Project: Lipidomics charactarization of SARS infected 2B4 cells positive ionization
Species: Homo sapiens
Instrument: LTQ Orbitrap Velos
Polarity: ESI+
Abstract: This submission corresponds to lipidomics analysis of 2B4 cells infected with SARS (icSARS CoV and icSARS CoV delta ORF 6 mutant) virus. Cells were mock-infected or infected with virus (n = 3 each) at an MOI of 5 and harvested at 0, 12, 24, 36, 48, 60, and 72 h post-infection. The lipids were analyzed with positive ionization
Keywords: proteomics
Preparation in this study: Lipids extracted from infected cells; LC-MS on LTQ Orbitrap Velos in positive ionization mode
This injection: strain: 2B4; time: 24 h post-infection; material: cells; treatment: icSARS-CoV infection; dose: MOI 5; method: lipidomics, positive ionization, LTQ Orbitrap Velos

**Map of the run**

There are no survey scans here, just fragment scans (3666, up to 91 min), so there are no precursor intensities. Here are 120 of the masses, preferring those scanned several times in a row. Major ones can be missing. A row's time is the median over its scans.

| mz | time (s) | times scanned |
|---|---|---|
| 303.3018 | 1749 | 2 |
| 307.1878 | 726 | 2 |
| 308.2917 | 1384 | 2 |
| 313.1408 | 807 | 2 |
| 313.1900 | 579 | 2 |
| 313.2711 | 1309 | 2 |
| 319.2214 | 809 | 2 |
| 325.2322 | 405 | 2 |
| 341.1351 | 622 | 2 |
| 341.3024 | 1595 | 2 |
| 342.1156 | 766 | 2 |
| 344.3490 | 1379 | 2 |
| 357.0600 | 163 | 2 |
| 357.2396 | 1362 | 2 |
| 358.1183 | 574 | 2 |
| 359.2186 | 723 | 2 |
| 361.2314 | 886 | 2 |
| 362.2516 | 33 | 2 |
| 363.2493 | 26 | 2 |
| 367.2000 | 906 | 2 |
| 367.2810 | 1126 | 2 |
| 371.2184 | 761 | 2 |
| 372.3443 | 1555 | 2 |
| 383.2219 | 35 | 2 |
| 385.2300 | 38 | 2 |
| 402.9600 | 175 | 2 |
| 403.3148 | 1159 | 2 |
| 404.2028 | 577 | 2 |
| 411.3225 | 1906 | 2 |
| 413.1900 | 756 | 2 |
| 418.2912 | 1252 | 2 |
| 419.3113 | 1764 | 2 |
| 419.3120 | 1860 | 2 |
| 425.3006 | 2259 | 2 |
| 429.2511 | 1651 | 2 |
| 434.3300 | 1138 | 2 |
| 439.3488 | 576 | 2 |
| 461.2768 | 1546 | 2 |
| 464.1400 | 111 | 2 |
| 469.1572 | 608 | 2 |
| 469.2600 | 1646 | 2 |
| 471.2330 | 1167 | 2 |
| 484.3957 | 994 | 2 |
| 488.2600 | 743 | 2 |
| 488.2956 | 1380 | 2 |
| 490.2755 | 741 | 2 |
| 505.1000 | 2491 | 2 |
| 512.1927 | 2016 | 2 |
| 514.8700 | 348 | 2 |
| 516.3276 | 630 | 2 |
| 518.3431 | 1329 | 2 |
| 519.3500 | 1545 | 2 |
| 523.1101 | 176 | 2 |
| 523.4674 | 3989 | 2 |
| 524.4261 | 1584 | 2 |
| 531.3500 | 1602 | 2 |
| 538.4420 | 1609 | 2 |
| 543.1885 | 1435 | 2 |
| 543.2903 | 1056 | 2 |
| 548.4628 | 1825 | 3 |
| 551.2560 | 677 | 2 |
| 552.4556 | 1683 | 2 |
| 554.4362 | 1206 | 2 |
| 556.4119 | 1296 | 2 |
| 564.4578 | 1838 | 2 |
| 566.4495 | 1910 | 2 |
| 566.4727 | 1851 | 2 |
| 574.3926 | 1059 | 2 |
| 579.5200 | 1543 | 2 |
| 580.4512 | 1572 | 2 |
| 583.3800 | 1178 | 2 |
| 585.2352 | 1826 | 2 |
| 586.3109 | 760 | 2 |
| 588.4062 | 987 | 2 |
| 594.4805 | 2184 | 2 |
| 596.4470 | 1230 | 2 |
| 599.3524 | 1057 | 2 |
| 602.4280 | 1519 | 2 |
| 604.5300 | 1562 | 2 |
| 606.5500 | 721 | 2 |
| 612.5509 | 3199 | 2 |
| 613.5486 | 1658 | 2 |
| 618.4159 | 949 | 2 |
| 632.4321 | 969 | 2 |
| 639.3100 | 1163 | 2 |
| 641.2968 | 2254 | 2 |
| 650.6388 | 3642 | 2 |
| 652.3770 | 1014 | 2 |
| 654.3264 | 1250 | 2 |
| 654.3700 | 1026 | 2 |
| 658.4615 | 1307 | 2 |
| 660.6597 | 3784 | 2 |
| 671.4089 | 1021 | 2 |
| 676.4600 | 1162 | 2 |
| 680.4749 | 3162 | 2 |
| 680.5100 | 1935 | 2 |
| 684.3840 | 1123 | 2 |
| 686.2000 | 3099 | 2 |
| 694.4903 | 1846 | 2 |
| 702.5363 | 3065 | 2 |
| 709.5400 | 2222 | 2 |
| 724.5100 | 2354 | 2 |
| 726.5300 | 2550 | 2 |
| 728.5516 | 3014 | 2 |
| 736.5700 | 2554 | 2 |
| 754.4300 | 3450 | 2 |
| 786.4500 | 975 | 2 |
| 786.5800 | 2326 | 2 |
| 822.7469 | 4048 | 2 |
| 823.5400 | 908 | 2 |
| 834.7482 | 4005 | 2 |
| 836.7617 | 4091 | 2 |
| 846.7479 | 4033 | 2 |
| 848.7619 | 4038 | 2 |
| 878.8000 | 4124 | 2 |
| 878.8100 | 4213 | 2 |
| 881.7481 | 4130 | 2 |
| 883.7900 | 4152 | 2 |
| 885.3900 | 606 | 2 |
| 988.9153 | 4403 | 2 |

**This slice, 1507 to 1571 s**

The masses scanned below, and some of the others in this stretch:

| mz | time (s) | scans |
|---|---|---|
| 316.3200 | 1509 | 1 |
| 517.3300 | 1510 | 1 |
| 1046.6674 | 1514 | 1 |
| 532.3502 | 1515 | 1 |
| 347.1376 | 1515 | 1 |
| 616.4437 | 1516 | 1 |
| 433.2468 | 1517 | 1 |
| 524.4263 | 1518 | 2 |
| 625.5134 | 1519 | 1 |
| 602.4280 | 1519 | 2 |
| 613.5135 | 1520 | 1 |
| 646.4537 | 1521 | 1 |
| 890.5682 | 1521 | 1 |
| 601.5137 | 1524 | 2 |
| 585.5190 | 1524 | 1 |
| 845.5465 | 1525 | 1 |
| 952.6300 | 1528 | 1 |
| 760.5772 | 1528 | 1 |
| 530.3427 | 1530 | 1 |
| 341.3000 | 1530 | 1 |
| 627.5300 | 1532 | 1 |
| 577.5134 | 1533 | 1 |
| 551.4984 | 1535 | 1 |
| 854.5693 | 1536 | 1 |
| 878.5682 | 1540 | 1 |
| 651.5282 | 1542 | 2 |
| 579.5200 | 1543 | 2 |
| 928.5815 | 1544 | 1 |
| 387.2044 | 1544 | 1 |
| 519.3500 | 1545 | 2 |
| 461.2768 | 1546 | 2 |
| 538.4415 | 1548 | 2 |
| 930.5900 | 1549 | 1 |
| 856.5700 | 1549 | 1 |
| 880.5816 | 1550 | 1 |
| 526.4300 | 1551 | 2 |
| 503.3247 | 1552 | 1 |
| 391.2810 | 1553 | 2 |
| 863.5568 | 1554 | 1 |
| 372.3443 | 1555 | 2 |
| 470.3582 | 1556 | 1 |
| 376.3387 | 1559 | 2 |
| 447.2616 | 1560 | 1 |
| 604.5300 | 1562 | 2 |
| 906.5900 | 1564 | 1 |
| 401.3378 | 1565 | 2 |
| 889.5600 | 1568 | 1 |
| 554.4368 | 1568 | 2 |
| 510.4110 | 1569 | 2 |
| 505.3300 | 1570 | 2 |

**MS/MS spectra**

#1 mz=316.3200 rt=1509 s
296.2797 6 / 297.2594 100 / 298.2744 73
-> Ion formula probably C19H42NO2+. A better scan would help confirm this. Much of the strong signal is not assigned to this ion.

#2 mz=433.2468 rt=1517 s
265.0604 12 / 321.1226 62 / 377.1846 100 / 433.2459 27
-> Likely formula C25H37O4P ([M+H]+, ion C25H38O4P+).
Peaks: 433.2459 = C25H38O4P+ (precursor); 377.1846 = C21H30O4P+; 321.1226 = C17H22O4P+; 265.0604 = C13H14O4P+

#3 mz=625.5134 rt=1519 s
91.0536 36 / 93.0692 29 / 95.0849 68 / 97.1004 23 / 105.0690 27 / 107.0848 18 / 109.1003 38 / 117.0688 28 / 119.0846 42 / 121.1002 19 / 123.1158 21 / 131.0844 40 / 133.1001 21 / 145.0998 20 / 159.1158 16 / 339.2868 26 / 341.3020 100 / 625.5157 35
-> Ion formula probably C41H69O4+.
Peaks: 625.5157 = C41H69O4+ (precursor); 341.3020 = C21H41O3+; 339.2868 = C21H39O3+; 159.1158 = C12H15+; 145.0998 = C11H13+; 133.1001 = C10H13+; 131.0844 = C10H11+; 123.1158 = C9H15+; 121.1002 = C9H13+; 119.0846 = C9H11+; 117.0688 = C9H9+; 109.1003 = C8H13+; 107.0848 = C8H11+; 105.0690 = C8H9+; 97.1004 = C7H13+; 95.0849 = C7H11+; 93.0692 = C7H9+; 91.0536 = C7H7+

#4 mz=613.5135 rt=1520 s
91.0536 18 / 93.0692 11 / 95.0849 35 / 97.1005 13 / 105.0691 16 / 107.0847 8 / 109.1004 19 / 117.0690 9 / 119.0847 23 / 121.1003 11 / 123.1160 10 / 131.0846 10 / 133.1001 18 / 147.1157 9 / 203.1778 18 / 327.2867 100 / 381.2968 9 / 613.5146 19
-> Ion formula probably C40H69O4+.
Peaks: 613.5146 = C40H69O4+ (precursor); 381.2968 = C23H41O4+; 327.2867 = C20H39O3+; 203.1778 = C15H23+; 147.1157 = C11H15+; 133.1001 = C10H13+; 131.0846 = C10H11+; 123.1160 = C9H15+; 121.1003 = C9H13+; 119.0847 = C9H11+; 117.0690 = C9H9+; 109.1004 = C8H13+; 107.0847 = C8H11+; 105.0691 = C8H9+; 97.1005 = C7H13+; 95.0849 = C7H11+; 93.0692 = C7H9+; 91.0536 = C7H7+

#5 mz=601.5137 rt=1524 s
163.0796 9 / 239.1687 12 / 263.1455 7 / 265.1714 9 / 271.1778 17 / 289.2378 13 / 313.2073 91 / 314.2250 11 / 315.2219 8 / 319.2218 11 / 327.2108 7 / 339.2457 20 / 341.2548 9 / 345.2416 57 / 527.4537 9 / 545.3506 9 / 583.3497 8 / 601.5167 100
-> The ion is C39H69O4+. A better scan would help confirm this.

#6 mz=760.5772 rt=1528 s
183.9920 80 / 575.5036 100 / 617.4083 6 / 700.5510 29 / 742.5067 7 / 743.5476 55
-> Ion formula probably C42H83NO8P+. A better scan would help confirm this.

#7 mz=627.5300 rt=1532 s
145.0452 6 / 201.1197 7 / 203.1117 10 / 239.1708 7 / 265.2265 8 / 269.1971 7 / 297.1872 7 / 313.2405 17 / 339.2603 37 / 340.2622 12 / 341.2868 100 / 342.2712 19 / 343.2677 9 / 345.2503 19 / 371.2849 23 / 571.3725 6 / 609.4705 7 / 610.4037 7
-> The ion is C41H71O4+. A better scan would help confirm this.

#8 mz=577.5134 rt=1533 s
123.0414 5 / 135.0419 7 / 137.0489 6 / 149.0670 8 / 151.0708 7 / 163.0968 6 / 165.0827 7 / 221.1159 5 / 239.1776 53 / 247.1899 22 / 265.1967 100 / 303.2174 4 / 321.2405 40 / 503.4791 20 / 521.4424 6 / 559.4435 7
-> The ion is C37H69O4+. A better scan would help confirm this.

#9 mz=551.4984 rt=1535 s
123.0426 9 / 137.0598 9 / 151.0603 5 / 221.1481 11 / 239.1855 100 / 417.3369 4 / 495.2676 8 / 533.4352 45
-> The ion is C35H67O4+. A better scan would help confirm this.

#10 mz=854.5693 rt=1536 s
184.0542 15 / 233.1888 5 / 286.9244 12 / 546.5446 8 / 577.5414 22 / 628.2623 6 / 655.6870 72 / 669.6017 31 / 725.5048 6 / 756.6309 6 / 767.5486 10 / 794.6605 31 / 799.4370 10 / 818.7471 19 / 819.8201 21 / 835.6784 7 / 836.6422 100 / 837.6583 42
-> Ion formula probably C43H85NO13P+. A better scan would help confirm this. Much of the strong signal is not assigned to this ion.

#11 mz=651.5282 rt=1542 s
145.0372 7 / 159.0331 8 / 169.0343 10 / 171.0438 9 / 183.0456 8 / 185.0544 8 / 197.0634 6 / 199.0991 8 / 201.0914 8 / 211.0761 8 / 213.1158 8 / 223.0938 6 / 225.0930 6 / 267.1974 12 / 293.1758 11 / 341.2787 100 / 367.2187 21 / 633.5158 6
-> The ion is C43H71O4+. A better scan would help confirm this. Much of the strong signal is not assigned to this ion.

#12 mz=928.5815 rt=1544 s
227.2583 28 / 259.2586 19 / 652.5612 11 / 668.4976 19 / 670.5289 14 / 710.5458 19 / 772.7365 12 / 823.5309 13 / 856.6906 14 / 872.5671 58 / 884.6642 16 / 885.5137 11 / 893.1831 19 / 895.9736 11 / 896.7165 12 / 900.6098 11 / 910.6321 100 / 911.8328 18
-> Ion formula probably C49H87NO13P+.

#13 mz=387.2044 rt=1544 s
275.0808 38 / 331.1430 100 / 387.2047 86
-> Ion formula probably C24H32ClO2+. A better scan would help confirm this.
Peaks: 387.2047 = C24H32ClO2+ (precursor); 331.1430 = C20H24ClO2+; 275.0808 = C16H16ClO2+
Candidates for C24H31ClO2 [M+H]+, with the chance of each: CC(C)(C)C1=CC(=C2C=C(C(C)(C)C)C(=O)C(C(C)(C)C)=C2)C=C(Cl)C1=O (0.31); not listed (0.69)

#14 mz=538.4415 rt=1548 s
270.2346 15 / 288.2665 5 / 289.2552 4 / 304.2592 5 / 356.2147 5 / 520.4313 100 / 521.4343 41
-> Ion formula probably C32H60NO5+. A better scan would help confirm this.
Peaks: 520.4313 = C32H58NO4+; 288.2665 = C20H34N+

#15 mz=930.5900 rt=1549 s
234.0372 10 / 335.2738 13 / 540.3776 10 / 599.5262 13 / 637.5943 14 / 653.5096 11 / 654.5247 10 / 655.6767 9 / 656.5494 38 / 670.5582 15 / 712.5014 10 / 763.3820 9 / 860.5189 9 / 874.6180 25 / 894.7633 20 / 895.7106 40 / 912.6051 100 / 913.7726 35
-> Ion formula probably C49H87NO13P+. What was isolated is the M+2 isotope of that ion.

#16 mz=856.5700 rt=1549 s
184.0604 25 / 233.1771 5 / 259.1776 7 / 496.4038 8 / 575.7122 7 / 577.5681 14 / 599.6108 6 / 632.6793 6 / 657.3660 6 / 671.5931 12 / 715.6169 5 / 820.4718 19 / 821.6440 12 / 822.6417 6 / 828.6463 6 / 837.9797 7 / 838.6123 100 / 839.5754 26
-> Ion formula probably C43H85NO13P+. What was isolated is the M+2 isotope of that ion.

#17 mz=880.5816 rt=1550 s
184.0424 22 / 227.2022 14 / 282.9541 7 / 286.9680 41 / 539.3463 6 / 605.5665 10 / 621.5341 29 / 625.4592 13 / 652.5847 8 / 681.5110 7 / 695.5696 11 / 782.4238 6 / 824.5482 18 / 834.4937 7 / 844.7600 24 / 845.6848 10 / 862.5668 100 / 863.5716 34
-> Ion formula probably C45H87NO13P+. Another ion of the same compound would help confirm this.

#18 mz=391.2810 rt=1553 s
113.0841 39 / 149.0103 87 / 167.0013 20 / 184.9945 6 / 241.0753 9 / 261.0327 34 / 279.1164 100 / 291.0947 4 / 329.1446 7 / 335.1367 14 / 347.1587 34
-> Ion formula probably C24H39O4+. A better scan would help confirm this. Much of the strong signal is not assigned to this ion.

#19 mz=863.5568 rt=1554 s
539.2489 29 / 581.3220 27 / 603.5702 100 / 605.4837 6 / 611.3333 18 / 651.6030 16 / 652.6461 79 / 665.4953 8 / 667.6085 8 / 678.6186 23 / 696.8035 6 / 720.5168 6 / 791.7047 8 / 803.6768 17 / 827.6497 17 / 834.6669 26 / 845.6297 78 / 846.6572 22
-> Ion formula probably C45H84O13P+. A better scan would help confirm this. Much of the strong signal is not assigned to this ion.

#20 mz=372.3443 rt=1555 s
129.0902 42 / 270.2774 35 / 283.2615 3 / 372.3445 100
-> Ion formula probably C22H46NO3+.
Peaks: 372.3445 = C22H46NO3+ (precursor); 283.2615 = C18H35O2+; 270.2774 = C17H36NO+; 129.0902 = C7H13O2+

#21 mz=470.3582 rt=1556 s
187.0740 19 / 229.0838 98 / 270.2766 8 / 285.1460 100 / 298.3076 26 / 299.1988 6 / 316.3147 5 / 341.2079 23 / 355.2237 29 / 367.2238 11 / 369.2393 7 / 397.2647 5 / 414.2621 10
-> The ion is C30H48NO3+. A better scan would help confirm this.
Peaks: 369.2393 = C24H33O3+; 355.2237 = C23H31O3+; 341.2079 = C22H29O3+; 299.1988 = C20H27O2+; 298.3076 = C19H40NO+; 285.1460 = C18H21O3+; 270.2766 = C17H36NO+; 229.0838 = C14H13O3+; 187.0740 = C12H11O2+

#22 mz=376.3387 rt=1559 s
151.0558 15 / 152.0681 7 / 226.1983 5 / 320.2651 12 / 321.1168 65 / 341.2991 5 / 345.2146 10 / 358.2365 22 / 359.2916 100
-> Ion formula probably C21H46NO4+. A better scan would help confirm this. Much of the strong signal is not assigned to this ion.

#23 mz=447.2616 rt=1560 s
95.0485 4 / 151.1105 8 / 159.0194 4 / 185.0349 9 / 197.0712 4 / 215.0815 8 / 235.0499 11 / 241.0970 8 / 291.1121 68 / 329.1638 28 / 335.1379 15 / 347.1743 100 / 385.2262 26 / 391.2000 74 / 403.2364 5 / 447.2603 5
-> Ion formula probably C26H40O4P+.
Peaks: 447.2603 = C26H40O4P+ (precursor); 403.2364 = C24H36O3P+; 391.2000 = C22H32O4P+; 347.1743 = C20H28O3P+; 335.1379 = C18H24O4P+; 291.1121 = C16H20O3P+; 241.0970 = C12H18O3P+; 235.0499 = C12H12O3P+; 215.0815 = C10H16O3P+; 185.0349 = C8H10O3P+; 159.0194 = C6H8O3P+; 151.1105 = C10H15O+; 95.0485 = C6H7O+

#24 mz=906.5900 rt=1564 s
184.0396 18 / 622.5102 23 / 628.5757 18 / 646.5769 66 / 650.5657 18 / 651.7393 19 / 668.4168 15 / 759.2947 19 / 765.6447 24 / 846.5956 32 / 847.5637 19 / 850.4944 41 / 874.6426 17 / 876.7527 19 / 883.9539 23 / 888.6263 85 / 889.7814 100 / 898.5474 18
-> Ion formula probably C47H87NO13P+. What was isolated is the M+2 isotope of that ion.

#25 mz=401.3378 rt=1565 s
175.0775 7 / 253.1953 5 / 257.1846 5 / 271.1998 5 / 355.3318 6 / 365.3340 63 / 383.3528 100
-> The ion is C27H45O2+. A better scan would help confirm this. Much of the strong signal is not assigned to this ion.

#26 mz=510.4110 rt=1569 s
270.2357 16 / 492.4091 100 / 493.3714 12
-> Ion formula probably C30H56NO5+. A better scan would help confirm this.

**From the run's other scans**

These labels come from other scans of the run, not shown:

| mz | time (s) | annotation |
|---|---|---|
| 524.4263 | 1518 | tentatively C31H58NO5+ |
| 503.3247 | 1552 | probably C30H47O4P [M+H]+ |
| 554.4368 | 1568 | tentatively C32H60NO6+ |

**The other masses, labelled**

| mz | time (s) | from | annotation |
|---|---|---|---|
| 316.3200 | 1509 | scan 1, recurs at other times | tentatively C19H42NO2+ (the spectrum may be mixed) (perhaps background, or a peak's tail) |
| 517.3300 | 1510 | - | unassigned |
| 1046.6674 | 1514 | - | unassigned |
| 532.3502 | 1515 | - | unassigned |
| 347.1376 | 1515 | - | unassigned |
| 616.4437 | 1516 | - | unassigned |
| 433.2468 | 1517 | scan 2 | probably C25H37O4P [M+H]+ |
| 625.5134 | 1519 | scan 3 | tentatively C41H69O4+ |
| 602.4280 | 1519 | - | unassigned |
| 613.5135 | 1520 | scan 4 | tentatively C40H69O4+ |
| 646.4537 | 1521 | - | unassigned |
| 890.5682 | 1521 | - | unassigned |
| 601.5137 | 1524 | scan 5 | probably C39H69O4+ |
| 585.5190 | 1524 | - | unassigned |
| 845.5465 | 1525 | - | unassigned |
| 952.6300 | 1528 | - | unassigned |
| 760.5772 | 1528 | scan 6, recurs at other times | tentatively C42H83NO8P+ (perhaps background, or a peak's tail) |
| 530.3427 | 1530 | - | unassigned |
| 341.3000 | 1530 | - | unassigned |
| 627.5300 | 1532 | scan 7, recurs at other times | probably C41H71O4+ (perhaps background, or a peak's tail) |
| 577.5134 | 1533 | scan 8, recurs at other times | probably C37H69O4+ (perhaps background, or a peak's tail) |
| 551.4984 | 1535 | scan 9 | probably C35H67O4+ |
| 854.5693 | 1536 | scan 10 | tentatively C43H85NO13P+ (the spectrum may be mixed) |
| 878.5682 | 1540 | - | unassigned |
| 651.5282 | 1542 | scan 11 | probably C43H71O4+ (the spectrum may be mixed) |
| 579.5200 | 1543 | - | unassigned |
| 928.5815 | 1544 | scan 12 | tentatively C49H87NO13P+ |
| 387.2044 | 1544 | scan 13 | tentatively C24H32ClO2+ |
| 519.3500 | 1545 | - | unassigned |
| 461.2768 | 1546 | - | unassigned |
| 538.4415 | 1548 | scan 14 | tentatively C32H60NO5+ |
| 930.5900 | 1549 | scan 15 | perhaps an isotope peak of C49H87NO13P+ |
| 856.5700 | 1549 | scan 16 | perhaps an isotope peak of C43H85NO13P+ |
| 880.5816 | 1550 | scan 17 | tentatively C45H87NO13P+ |
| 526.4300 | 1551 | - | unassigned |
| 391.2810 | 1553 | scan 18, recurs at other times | tentatively C24H39O4+ (the spectrum may be mixed) (perhaps background, or a peak's tail) |
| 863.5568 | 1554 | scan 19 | tentatively C45H84O13P+ (the spectrum may be mixed) |
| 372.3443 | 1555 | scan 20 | tentatively C22H46NO3+ |
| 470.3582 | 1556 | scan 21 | probably C30H48NO3+ |
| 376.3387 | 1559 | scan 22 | tentatively C21H46NO4+ (the spectrum may be mixed) |
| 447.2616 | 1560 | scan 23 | tentatively C26H40O4P+ |
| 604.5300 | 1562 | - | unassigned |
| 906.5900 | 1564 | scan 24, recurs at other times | perhaps an isotope peak of C47H87NO13P+ (perhaps background, or a peak's tail) |
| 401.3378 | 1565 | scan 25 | probably C27H45O2+ (the spectrum may be mixed) |
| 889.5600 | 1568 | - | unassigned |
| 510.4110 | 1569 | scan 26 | tentatively C30H56NO5+ |
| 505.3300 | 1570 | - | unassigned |